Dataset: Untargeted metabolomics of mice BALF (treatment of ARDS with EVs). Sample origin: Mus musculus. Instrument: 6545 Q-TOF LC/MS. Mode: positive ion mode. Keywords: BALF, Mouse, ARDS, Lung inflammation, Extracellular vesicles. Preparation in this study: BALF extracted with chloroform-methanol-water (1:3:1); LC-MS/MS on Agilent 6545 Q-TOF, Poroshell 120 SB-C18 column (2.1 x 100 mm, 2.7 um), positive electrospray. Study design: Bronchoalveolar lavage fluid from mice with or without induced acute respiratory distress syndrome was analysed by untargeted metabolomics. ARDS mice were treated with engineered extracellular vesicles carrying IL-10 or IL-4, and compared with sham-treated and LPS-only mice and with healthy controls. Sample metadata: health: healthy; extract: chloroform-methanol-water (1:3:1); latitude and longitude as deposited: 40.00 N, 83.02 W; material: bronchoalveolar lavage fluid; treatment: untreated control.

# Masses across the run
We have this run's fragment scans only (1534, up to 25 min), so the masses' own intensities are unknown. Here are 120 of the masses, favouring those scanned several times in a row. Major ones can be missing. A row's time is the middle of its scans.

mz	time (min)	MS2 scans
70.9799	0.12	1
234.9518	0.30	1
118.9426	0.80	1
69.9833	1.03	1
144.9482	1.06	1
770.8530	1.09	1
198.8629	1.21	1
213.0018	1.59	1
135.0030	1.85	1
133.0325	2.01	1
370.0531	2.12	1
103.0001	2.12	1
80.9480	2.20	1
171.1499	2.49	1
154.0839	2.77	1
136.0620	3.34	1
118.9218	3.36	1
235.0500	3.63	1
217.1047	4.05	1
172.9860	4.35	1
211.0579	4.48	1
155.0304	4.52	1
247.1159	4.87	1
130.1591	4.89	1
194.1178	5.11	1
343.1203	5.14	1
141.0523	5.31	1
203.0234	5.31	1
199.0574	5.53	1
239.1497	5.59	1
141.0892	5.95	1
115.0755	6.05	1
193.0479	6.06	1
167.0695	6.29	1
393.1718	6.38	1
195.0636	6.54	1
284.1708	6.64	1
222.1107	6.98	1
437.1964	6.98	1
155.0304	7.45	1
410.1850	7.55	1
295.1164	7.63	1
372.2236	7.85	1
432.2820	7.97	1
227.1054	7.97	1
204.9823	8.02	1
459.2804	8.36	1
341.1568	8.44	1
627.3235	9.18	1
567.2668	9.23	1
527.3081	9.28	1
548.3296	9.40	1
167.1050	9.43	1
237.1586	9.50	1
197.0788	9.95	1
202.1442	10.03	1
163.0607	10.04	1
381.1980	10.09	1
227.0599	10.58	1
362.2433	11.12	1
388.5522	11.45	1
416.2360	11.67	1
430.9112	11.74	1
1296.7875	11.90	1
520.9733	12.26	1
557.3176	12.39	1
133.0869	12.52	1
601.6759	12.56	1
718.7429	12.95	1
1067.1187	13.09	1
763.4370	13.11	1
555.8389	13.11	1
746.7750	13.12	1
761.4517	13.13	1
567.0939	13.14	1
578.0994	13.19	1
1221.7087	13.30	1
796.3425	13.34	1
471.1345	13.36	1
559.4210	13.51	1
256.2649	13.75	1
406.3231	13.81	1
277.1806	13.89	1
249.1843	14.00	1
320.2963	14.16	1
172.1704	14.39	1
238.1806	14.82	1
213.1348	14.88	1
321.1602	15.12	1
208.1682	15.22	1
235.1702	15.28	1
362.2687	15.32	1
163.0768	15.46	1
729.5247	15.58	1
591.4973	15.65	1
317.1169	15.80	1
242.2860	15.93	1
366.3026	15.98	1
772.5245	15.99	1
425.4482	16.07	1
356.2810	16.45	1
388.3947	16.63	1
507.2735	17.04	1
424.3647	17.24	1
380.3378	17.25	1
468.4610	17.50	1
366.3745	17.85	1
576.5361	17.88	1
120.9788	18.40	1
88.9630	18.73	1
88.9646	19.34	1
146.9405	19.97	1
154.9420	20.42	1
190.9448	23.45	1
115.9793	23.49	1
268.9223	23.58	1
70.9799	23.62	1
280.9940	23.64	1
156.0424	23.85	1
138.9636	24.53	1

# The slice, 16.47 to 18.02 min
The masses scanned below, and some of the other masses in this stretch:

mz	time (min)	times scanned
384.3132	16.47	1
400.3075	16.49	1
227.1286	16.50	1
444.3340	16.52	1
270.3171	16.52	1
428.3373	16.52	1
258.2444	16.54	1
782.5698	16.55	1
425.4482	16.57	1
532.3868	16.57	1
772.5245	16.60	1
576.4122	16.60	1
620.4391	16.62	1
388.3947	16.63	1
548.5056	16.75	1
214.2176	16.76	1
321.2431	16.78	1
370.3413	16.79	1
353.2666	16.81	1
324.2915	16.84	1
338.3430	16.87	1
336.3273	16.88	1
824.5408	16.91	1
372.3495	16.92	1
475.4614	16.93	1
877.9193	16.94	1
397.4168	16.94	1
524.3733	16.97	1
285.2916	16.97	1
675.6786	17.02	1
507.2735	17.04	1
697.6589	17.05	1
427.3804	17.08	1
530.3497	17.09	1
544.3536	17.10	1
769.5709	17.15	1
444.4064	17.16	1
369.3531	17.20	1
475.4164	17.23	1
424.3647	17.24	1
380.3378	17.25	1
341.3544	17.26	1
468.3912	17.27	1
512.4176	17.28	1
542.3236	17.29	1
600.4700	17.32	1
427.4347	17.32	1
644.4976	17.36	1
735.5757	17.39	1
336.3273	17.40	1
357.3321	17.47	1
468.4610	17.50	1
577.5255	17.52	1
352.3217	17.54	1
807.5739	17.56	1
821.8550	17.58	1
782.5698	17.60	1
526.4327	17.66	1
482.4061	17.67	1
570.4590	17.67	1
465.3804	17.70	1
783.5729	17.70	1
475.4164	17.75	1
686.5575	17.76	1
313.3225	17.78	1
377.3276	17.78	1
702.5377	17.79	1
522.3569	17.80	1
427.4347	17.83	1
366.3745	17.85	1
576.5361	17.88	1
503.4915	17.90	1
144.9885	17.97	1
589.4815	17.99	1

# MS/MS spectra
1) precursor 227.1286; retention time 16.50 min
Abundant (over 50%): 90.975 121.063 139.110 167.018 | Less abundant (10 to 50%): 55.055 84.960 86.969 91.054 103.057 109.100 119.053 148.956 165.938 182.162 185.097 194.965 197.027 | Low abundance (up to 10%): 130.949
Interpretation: Ion formula probably C12H19O4+. A better scan would help confirm this. Much of the strong signal is not assigned to this ion.

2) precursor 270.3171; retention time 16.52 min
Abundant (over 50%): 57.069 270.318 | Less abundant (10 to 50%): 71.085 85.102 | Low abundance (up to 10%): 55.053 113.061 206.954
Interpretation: Formula candidates: C18H40N+ 0.88. Under C18H40N+: fragment formulas: 85.102 C6H13+, 71.085 C5H11+, 57.069 C4H9+.

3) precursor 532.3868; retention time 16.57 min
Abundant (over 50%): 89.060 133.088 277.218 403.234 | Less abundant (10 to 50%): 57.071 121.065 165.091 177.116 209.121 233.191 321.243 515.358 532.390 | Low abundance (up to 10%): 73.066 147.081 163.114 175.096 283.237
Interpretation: The ion is C28H54NO8+. Confidence 1.00. Likely class: Benzene and substituted derivatives.
Fragment ions:
- m/z 57.071 C4H9+
- m/z 73.066 C4H9O+
- m/z 121.065 C8H9O+
- m/z 147.081 C10H11O+
- m/z 165.091 C10H13O2+
- m/z 175.096 C8H15O4+
- m/z 177.116 C11H15NO+•
- m/z 209.121 C15H15N+•
- m/z 233.191 C16H25O+
- m/z 277.218 C18H29O2+
- m/z 403.234 C20H35O8+
- m/z 515.358 C28H51O8+ (NH3 lost)
- m/z 532.390 C28H54NO8+ precursor

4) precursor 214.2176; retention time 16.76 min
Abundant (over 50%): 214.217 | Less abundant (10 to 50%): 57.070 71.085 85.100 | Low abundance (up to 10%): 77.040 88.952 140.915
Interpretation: The ion is C13H28NO+. Confidence 1.00.
Fragment ions:
- m/z 57.070 C4H9+
- m/z 71.085 C5H11+
- m/z 214.217 C13H28NO+ precursor

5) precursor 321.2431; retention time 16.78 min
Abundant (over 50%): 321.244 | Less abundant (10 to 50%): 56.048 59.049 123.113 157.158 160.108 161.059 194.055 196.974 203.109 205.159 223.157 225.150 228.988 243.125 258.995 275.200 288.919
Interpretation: Ion formula probably C20H33O3+.

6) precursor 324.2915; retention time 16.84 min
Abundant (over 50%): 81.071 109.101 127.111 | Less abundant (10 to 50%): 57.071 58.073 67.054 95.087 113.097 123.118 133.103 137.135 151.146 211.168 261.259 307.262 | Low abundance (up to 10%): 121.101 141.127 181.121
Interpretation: The ion is C20H38NO2+. Confidence 0.99.
Fragment ions:
- m/z 57.071 C4H9+
- m/z 67.054 C5H7+
- m/z 81.071 C6H9+
- m/z 109.101 C8H13+
- m/z 113.097 C7H13O+
- m/z 121.101 C9H13+
- m/z 123.118 C9H15+
- m/z 141.127 C9H17O+
- m/z 261.259 C19H33+ (CH5NO2 lost)

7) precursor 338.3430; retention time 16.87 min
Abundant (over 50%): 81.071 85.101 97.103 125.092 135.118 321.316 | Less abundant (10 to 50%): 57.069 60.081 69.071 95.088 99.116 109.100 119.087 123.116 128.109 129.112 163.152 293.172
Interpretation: The ion is C22H44NO+. Confidence 0.99.
Fragment ions:
- m/z 57.069 C4H9+
- m/z 60.081 C3H10N+
- m/z 81.071 C6H9+
- m/z 85.101 C6H13+
- m/z 99.116 C7H15+
- m/z 123.116 C9H15+
- m/z 135.118 C10H15+
- m/z 321.316 C22H41O+ (NH3 lost)

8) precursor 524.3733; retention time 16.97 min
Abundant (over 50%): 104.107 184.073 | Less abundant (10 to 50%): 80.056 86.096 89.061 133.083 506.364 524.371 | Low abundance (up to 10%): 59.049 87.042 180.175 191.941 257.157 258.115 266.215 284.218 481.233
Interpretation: lysophosphatidylcholine; LPC 18:0; C26H54NO7P; [M+H]+.
Fragment ions:
- m/z 59.049 C3H7O+
- m/z 86.096 C5H12N+
- m/z 104.107 C5H14NO+
- m/z 184.073 C5H15NO4P+
- m/z 506.364 C26H53NO6P+ (H2O lost)
- m/z 524.371 C26H55NO7P+ precursor

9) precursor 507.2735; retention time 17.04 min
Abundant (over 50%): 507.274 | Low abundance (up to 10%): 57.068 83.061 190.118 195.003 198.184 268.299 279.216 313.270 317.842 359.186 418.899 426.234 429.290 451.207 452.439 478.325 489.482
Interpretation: The ion is C29H40NaO6+. Another ion of the same compound would help confirm this.

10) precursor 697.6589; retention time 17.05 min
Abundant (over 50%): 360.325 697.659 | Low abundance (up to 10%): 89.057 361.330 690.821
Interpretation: Ion formula probably C44H86N2NaO2+. Confidence 0.89.

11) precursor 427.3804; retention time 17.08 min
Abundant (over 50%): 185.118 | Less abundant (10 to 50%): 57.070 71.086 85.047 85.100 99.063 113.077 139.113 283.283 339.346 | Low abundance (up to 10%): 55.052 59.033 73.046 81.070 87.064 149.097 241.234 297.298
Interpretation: C26H51O4+; most likely C26H50O4 as [M+H]+. No structure assigned. Confidence 0.91. Likely class: Fatty Acyls.
Fragment ions:
- m/z 57.070 C4H9+
- m/z 71.086 C5H11+
- m/z 81.070 C6H9+
- m/z 149.097 C10H13O+
- m/z 185.118 C10H17O3+

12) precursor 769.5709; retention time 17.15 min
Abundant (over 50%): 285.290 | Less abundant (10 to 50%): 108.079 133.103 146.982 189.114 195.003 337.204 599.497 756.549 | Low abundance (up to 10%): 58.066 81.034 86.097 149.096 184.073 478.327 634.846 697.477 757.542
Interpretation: Not annotated.

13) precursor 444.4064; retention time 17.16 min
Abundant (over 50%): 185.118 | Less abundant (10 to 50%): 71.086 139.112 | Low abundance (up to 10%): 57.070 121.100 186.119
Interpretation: Elutes with scan 11, and together they fit one molecule, C26H50O4, as [M+H]+ there and [M+NH4]+ here. The ion is then C26H54NO4+.
Possible structures for C26H50O4 [M+NH4]+ (probability):
- bis (2ethylhexyl) sebacate, CCCCC(CC)COC(=O)CCCCCCCCC(=O)OCC(CC)CCCC (10%)
- bis(2,2,4-trimethylpentyl) decanedioate, CC(C)CC(C)(C)COC(=O)CCCCCCCCC(=O)OCC(C)(C)CC(C)C (3%)
- none of these (87%)
Fragment ions:
- m/z 57.070 C4H9+
- m/z 71.086 C5H11+
- m/z 139.112 C9H15O+
- m/z 185.118 C10H17O3+

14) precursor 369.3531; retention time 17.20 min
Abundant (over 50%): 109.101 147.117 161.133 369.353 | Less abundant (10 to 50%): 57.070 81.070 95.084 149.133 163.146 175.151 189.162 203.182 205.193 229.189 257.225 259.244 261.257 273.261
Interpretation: The ion is C27H45+. Confidence 1.00.
Possible structures (probability):
- Cholesterol, CC(C)CCCC(C)C1CCC2C3CC=C4CC(O)CCC4(C)C3CCC12C as [M+H-H2O]+ (22%)
- 5alpha-cholest-7-en-3beta-ol, CC(C)CCCC(C)C1CCC2C3=CCC4CC(O)CCC4(C)C3CCC21C as [M+H-H2O]+ (14%)
- CC(C)=CCCC(C)C1CCC2C3CC=C4CCCCC4(C)C3CCC12C as [M+H]+ (9%)
- CC(C)CCCC(C)C1CCC2C3C(CCC12C)C1(C)CCC(O)CC12CC32 as [M+H-H2O]+ (4%)
- none of these (51%)
Fragment ions:
- m/z 57.070 C4H9+
- m/z 81.070 C6H9+
- m/z 109.101 C8H13+
- m/z 147.117 C11H15+
- m/z 149.133 C11H17+
- m/z 161.133 C12H17+
- m/z 261.257 C19H33+
- m/z 369.353 C27H45+ precursor

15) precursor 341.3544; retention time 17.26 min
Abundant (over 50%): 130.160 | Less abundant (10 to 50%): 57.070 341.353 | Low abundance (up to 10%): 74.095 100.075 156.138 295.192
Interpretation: C21H45N2O+; most likely C21H44N2O as [M+H]+. No structure assigned. Confidence 0.99. Likely class: Organic carbonic acids and derivatives.
Possible structures for C21H44N2O [M+H]+ (probability):
- 1,1-dibutyl-3-dodecylurea, CCCCCCCCCCCCNC(=O)N(CCCC)CCCC (48%)
- none of these (52%)
Fragment ions:
- m/z 57.070 C4H9+
- m/z 130.160 C8H20N+
- m/z 156.138 C9H18NO+
- m/z 341.353 C21H45N2O+ precursor

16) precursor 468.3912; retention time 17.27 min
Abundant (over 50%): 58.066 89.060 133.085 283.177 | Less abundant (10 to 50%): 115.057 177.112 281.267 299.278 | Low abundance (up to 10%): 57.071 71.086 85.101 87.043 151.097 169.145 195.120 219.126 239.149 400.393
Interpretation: The ion is C24H54NO7+. Confidence 0.95.
Fragment ions:
- m/z 71.086 C5H11+
- m/z 85.101 C6H13+
- m/z 151.097 C6H15O4+
- m/z 239.149 C10H23O6+
- m/z 283.177 C12H27O7+

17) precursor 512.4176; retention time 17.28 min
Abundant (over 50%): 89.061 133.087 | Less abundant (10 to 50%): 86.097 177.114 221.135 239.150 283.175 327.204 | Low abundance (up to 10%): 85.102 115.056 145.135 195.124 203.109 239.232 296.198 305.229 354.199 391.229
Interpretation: The ion is C26H58NO8+. A better scan would help confirm this.

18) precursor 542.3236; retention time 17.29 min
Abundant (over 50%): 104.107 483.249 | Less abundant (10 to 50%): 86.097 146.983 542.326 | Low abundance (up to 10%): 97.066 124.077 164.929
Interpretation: C26H50NNaO7P+; most likely C26H50NO7P as [M+Na]+. No structure assigned. Confidence 0.98. Likely class: Glycerophospholipids.
Fragment ions:
- m/z 86.097 C5H12N+
- m/z 97.066 C6H9O+
- m/z 104.107 C5H14NO+
- m/z 124.077 C7H10NO+
- m/z 146.983 C2H5NaO4P+
- m/z 483.249 C23H41NaO7P+ (C3H9N lost)
- m/z 542.326 C26H50NNaO7P+ precursor

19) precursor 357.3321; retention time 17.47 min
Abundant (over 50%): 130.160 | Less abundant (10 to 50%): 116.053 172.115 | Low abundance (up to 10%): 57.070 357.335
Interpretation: C21H45N2S+; most likely C21H44N2S as [M+H]+. No structure assigned. Confidence 0.96. Likely class: Thioureas.
Possible structures for C21H44N2S [M+H]+ (probability):
- CCCCCCCCCCCCNC(=S)N(CCCC)CCCC (in silico) (22%)
- none of these (78%)
Fragment ions:
- m/z 57.070 C4H9+
- m/z 116.053 C5H10NS+
- m/z 130.160 C8H20N+
- m/z 172.115 C9H18NS+

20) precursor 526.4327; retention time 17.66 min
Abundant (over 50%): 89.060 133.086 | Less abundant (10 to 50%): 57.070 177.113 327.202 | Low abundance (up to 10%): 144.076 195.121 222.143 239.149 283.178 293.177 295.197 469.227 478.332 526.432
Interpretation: C27H60NO8+; most likely C27H56O8 as [M+NH4]+. No structure assigned. Confidence 0.97. Likely class: Organooxygen compounds.
Possible structures for C27H56O8 [M+NH4]+ (probability):
- CCCCCCCCCCCCCOCCOCCOCCOCCOCCOCCOCCO (19%)
- CCCCCCCCCCCC(C)OCCOCCOCCOCCOCCOCCOCCO (in silico) (10%)
- none of these (71%)
Fragment ions:
- m/z 57.070 C4H9+
- m/z 239.149 C10H23O6+
- m/z 327.202 C14H31O8+
- m/z 526.432 C27H60NO8+ precursor

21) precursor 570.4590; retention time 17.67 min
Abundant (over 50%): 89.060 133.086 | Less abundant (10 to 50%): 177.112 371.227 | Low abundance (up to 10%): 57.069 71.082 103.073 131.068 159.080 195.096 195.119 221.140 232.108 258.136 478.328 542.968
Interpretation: Ion formula probably C29H64NO9+. The call may need more than this one scan. Confidence 0.80.
Possible structures for C29H60O9 [M+NH4]+ (probability):
- CCCCCCCCCCCCCOCCOCCOCCOCCOCCOCCOCCOCCO (15%)
- none of these (85%)
Fragment ions:
- m/z 57.069 C4H9+
- m/z 89.060 C4H9O2+
- m/z 133.086 C6H13O3+
- m/z 159.080 C11H11O+
- m/z 177.112 C8H17O4+
- m/z 371.227 C16H35O9+

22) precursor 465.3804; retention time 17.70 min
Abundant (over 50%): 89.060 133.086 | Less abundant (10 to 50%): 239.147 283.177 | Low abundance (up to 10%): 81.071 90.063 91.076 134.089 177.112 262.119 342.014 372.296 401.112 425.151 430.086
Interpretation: The ion is C25H53O7+. Another ion of the same compound would help confirm this. Confidence 0.91.
Fragment ions:
- m/z 91.076 C4H11O2+

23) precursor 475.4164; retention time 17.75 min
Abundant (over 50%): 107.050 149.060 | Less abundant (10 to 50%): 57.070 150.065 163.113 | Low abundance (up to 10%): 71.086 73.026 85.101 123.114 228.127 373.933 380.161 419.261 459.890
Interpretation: C31H55O3+; most likely C31H54O3 as [M+H]+. No structure assigned. Confidence 0.92. Likely class: Fatty Acyls.
Possible structures for C31H54O3 [M+H]+ (probability):
- octadecyl 3-(3-tert-butyl-4-hydroxyphenyl)propanoate, CCCCCCCCCCCCCCCCCCOC(=O)CCc1ccc(O)c(C(C)(C)C)c1 (48%)
- none of these (52%)
Fragment ions:
- m/z 57.070 C4H9+
- m/z 71.086 C5H11+
- m/z 85.101 C6H13+
- m/z 107.050 C7H7O+
- m/z 149.060 C9H9O2+
- m/z 163.113 C11H15O+

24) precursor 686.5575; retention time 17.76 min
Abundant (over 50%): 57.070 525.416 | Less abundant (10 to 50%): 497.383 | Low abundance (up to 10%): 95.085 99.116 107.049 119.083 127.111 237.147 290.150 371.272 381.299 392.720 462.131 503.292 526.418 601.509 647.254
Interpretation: C39H76NO8+; most likely C39H72O8 as [M+NH4]+. No structure assigned. Confidence 0.95.
Possible structures for C39H72O8 [M+NH4]+ (probability):
- CCCCCCCCCC(=O)OCC(COC(=O)C(CC)CCCC)(COC(=O)C(CC)CCCC)COC(=O)C(CC)CCCC (in silico) (13%)
- none of these (87%)
Fragment ions:
- m/z 57.070 C4H9+
- m/z 95.085 C7H11+
- m/z 99.116 C7H15+
- m/z 107.049 C7H7O+
- m/z 381.299 C23H41O4+
- m/z 497.383 C29H53O6+
- m/z 525.416 C31H57O6+

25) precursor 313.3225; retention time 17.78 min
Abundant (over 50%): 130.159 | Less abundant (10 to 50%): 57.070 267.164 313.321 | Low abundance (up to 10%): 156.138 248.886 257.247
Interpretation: C19H41N2O+; most likely C19H40N2O as [M+H]+. No structure assigned. Confidence 0.96. Likely class: Organic carbonic acids and derivatives.
Possible structures for C19H40N2O [M+H]+ (probability):
- 1,1-dibutyl-3-decylurea, CCCCCCCCCCNC(=O)N(CCCC)CCCC (28%)
- none of these (72%)
Fragment ions:
- m/z 57.070 C4H9+
- m/z 130.159 C8H20N+
- m/z 156.138 C9H18NO+
- m/z 313.321 C19H41N2O+ precursor

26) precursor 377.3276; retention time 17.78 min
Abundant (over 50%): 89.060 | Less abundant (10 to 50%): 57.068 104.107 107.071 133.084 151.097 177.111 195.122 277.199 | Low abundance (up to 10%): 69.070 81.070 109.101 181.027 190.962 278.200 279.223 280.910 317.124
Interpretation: Ion formula probably C21H45O5+. A better scan would help confirm this.

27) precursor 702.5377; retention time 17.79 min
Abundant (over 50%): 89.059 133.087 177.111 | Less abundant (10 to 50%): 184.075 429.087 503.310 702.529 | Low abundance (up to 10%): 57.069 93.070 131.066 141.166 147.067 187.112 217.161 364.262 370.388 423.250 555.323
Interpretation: Ion formula probably C35H76NO12+. Confidence 0.58.
Fragment ions:
- m/z 89.059 C4H9O2+
- m/z 93.070 C7H9+
- m/z 133.087 C6H13O3+
- m/z 187.112 C13H15O+
- m/z 364.262 C25H34NO+
- m/z 702.529 C35H76NO12+ precursor

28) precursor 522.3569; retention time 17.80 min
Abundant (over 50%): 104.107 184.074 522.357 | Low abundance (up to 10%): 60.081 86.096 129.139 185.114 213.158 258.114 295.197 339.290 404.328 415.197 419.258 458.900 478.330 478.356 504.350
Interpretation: Fragments are those of a lysophosphatidylcholine. Mass fits LPC 18:1, C26H52NO7P, as [M+H]+.
Fragment ions:
- m/z 60.081 C3H10N+
- m/z 86.096 C5H12N+
- m/z 104.107 C5H14NO+
- m/z 184.074 C5H15NO4P+
- m/z 339.290 C21H39O3+
- m/z 404.328 C22H47NO3P+
- m/z 478.330 C24H49NO6P+ (C2H4O lost)
- m/z 522.357 C26H53NO7P+ precursor

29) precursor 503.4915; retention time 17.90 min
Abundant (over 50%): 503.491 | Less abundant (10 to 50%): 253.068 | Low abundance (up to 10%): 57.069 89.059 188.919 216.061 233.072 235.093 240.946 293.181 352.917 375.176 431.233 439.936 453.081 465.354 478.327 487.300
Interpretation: No annotation.

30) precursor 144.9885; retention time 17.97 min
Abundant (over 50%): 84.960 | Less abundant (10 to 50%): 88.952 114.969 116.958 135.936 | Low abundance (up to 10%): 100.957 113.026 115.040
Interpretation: Likely inorganic or metal-containing ion. Confidence 0.65.

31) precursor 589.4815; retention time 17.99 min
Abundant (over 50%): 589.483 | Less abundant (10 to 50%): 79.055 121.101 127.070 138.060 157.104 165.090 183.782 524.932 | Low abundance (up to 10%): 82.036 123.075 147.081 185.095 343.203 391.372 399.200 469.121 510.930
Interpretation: Not annotated.

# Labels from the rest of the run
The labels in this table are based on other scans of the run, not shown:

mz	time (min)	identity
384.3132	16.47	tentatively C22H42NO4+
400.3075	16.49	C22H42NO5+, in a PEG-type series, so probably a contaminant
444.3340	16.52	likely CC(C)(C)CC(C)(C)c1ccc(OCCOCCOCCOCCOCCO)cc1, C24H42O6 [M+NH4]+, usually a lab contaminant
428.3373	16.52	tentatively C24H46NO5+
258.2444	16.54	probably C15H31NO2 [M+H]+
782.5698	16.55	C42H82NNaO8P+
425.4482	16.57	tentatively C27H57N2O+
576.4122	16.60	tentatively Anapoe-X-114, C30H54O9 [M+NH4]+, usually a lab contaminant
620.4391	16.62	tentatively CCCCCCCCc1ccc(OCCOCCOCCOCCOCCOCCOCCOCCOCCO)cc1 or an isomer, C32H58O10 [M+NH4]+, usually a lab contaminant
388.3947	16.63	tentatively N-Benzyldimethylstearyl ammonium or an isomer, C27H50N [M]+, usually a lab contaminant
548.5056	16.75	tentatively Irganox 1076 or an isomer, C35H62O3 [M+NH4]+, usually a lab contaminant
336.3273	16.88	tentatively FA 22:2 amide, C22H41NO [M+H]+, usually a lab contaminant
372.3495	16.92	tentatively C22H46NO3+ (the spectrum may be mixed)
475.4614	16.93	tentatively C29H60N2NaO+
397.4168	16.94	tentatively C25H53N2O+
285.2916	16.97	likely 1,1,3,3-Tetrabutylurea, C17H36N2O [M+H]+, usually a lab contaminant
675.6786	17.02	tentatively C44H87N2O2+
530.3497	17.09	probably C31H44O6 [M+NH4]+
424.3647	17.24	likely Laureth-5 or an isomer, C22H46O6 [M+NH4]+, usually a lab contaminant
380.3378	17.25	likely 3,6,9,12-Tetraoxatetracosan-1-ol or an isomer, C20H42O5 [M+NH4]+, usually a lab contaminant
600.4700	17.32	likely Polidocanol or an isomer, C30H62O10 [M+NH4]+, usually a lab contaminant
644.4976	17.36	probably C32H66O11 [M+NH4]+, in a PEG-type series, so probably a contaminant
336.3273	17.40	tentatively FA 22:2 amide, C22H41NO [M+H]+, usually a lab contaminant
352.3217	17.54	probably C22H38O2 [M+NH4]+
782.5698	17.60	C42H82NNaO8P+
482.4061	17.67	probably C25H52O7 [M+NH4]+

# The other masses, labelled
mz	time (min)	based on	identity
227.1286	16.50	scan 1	tentatively C12H19O4+ (the spectrum may be mixed)
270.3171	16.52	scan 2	no label
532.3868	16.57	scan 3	C28H54NO8+, in a PEG-type series, so probably a contaminant
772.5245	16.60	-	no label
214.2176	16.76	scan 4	C13H28NO+
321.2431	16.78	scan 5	tentatively C20H33O3+
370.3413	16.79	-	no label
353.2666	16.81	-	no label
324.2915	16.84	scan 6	C20H38NO2+
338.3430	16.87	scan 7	C22H44NO+
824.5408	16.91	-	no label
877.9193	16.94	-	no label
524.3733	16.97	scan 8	LPC 18:0, C26H54NO7P [M+H]+
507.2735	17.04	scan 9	probably C29H40NaO6+
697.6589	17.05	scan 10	tentatively C44H86N2NaO2+
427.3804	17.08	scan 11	probably C26H50O4 [M+H]+
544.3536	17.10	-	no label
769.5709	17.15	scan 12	no label
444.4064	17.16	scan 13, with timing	probably [M+NH4]+ of the molecule that gives 427.3804 (C26H50O4)
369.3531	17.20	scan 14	C27H45+
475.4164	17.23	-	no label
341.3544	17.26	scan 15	probably C21H44N2O [M+H]+
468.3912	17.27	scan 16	C24H54NO7+, in a PEG-type series, so probably a contaminant
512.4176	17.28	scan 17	probably C26H58NO8+, in a PEG-type series, so probably a contaminant
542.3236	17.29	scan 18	probably C26H50NO7P [M+Na]+
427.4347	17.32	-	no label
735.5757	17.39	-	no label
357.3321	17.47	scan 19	probably C21H44N2S [M+H]+
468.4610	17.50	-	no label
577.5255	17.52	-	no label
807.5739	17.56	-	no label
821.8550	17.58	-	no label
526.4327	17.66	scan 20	probably C27H56O8 [M+NH4]+
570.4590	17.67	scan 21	tentatively C29H64NO9+
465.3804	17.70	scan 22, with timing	probably [M+H]+ of the molecule that gives 482.4061 (C25H52O7)
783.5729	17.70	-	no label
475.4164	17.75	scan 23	probably C31H54O3 [M+H]+
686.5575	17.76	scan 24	probably C39H72O8 [M+NH4]+
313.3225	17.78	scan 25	probably C19H40N2O [M+H]+
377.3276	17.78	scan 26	tentatively C21H45O5+
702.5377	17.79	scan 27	tentatively C35H76NO12+
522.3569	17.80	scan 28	LPC 18:1, C26H52NO7P [M+H]+
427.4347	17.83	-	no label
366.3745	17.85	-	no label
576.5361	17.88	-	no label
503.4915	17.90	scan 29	no label
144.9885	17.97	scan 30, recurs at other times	probably an inorganic or metal-containing ion (perhaps background, or a peak's tail)
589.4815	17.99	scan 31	no label

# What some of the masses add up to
- At 17.08 min, 2 masses probably come from one molecule, C26H50O4: 427.3804 [M+H]+ and 444.4064 [M+NH4]+.
- At 17.67 min, 2 masses probably come from one molecule, C25H52O7: 482.4061 [M+NH4]+ and 465.3804 [M+H]+.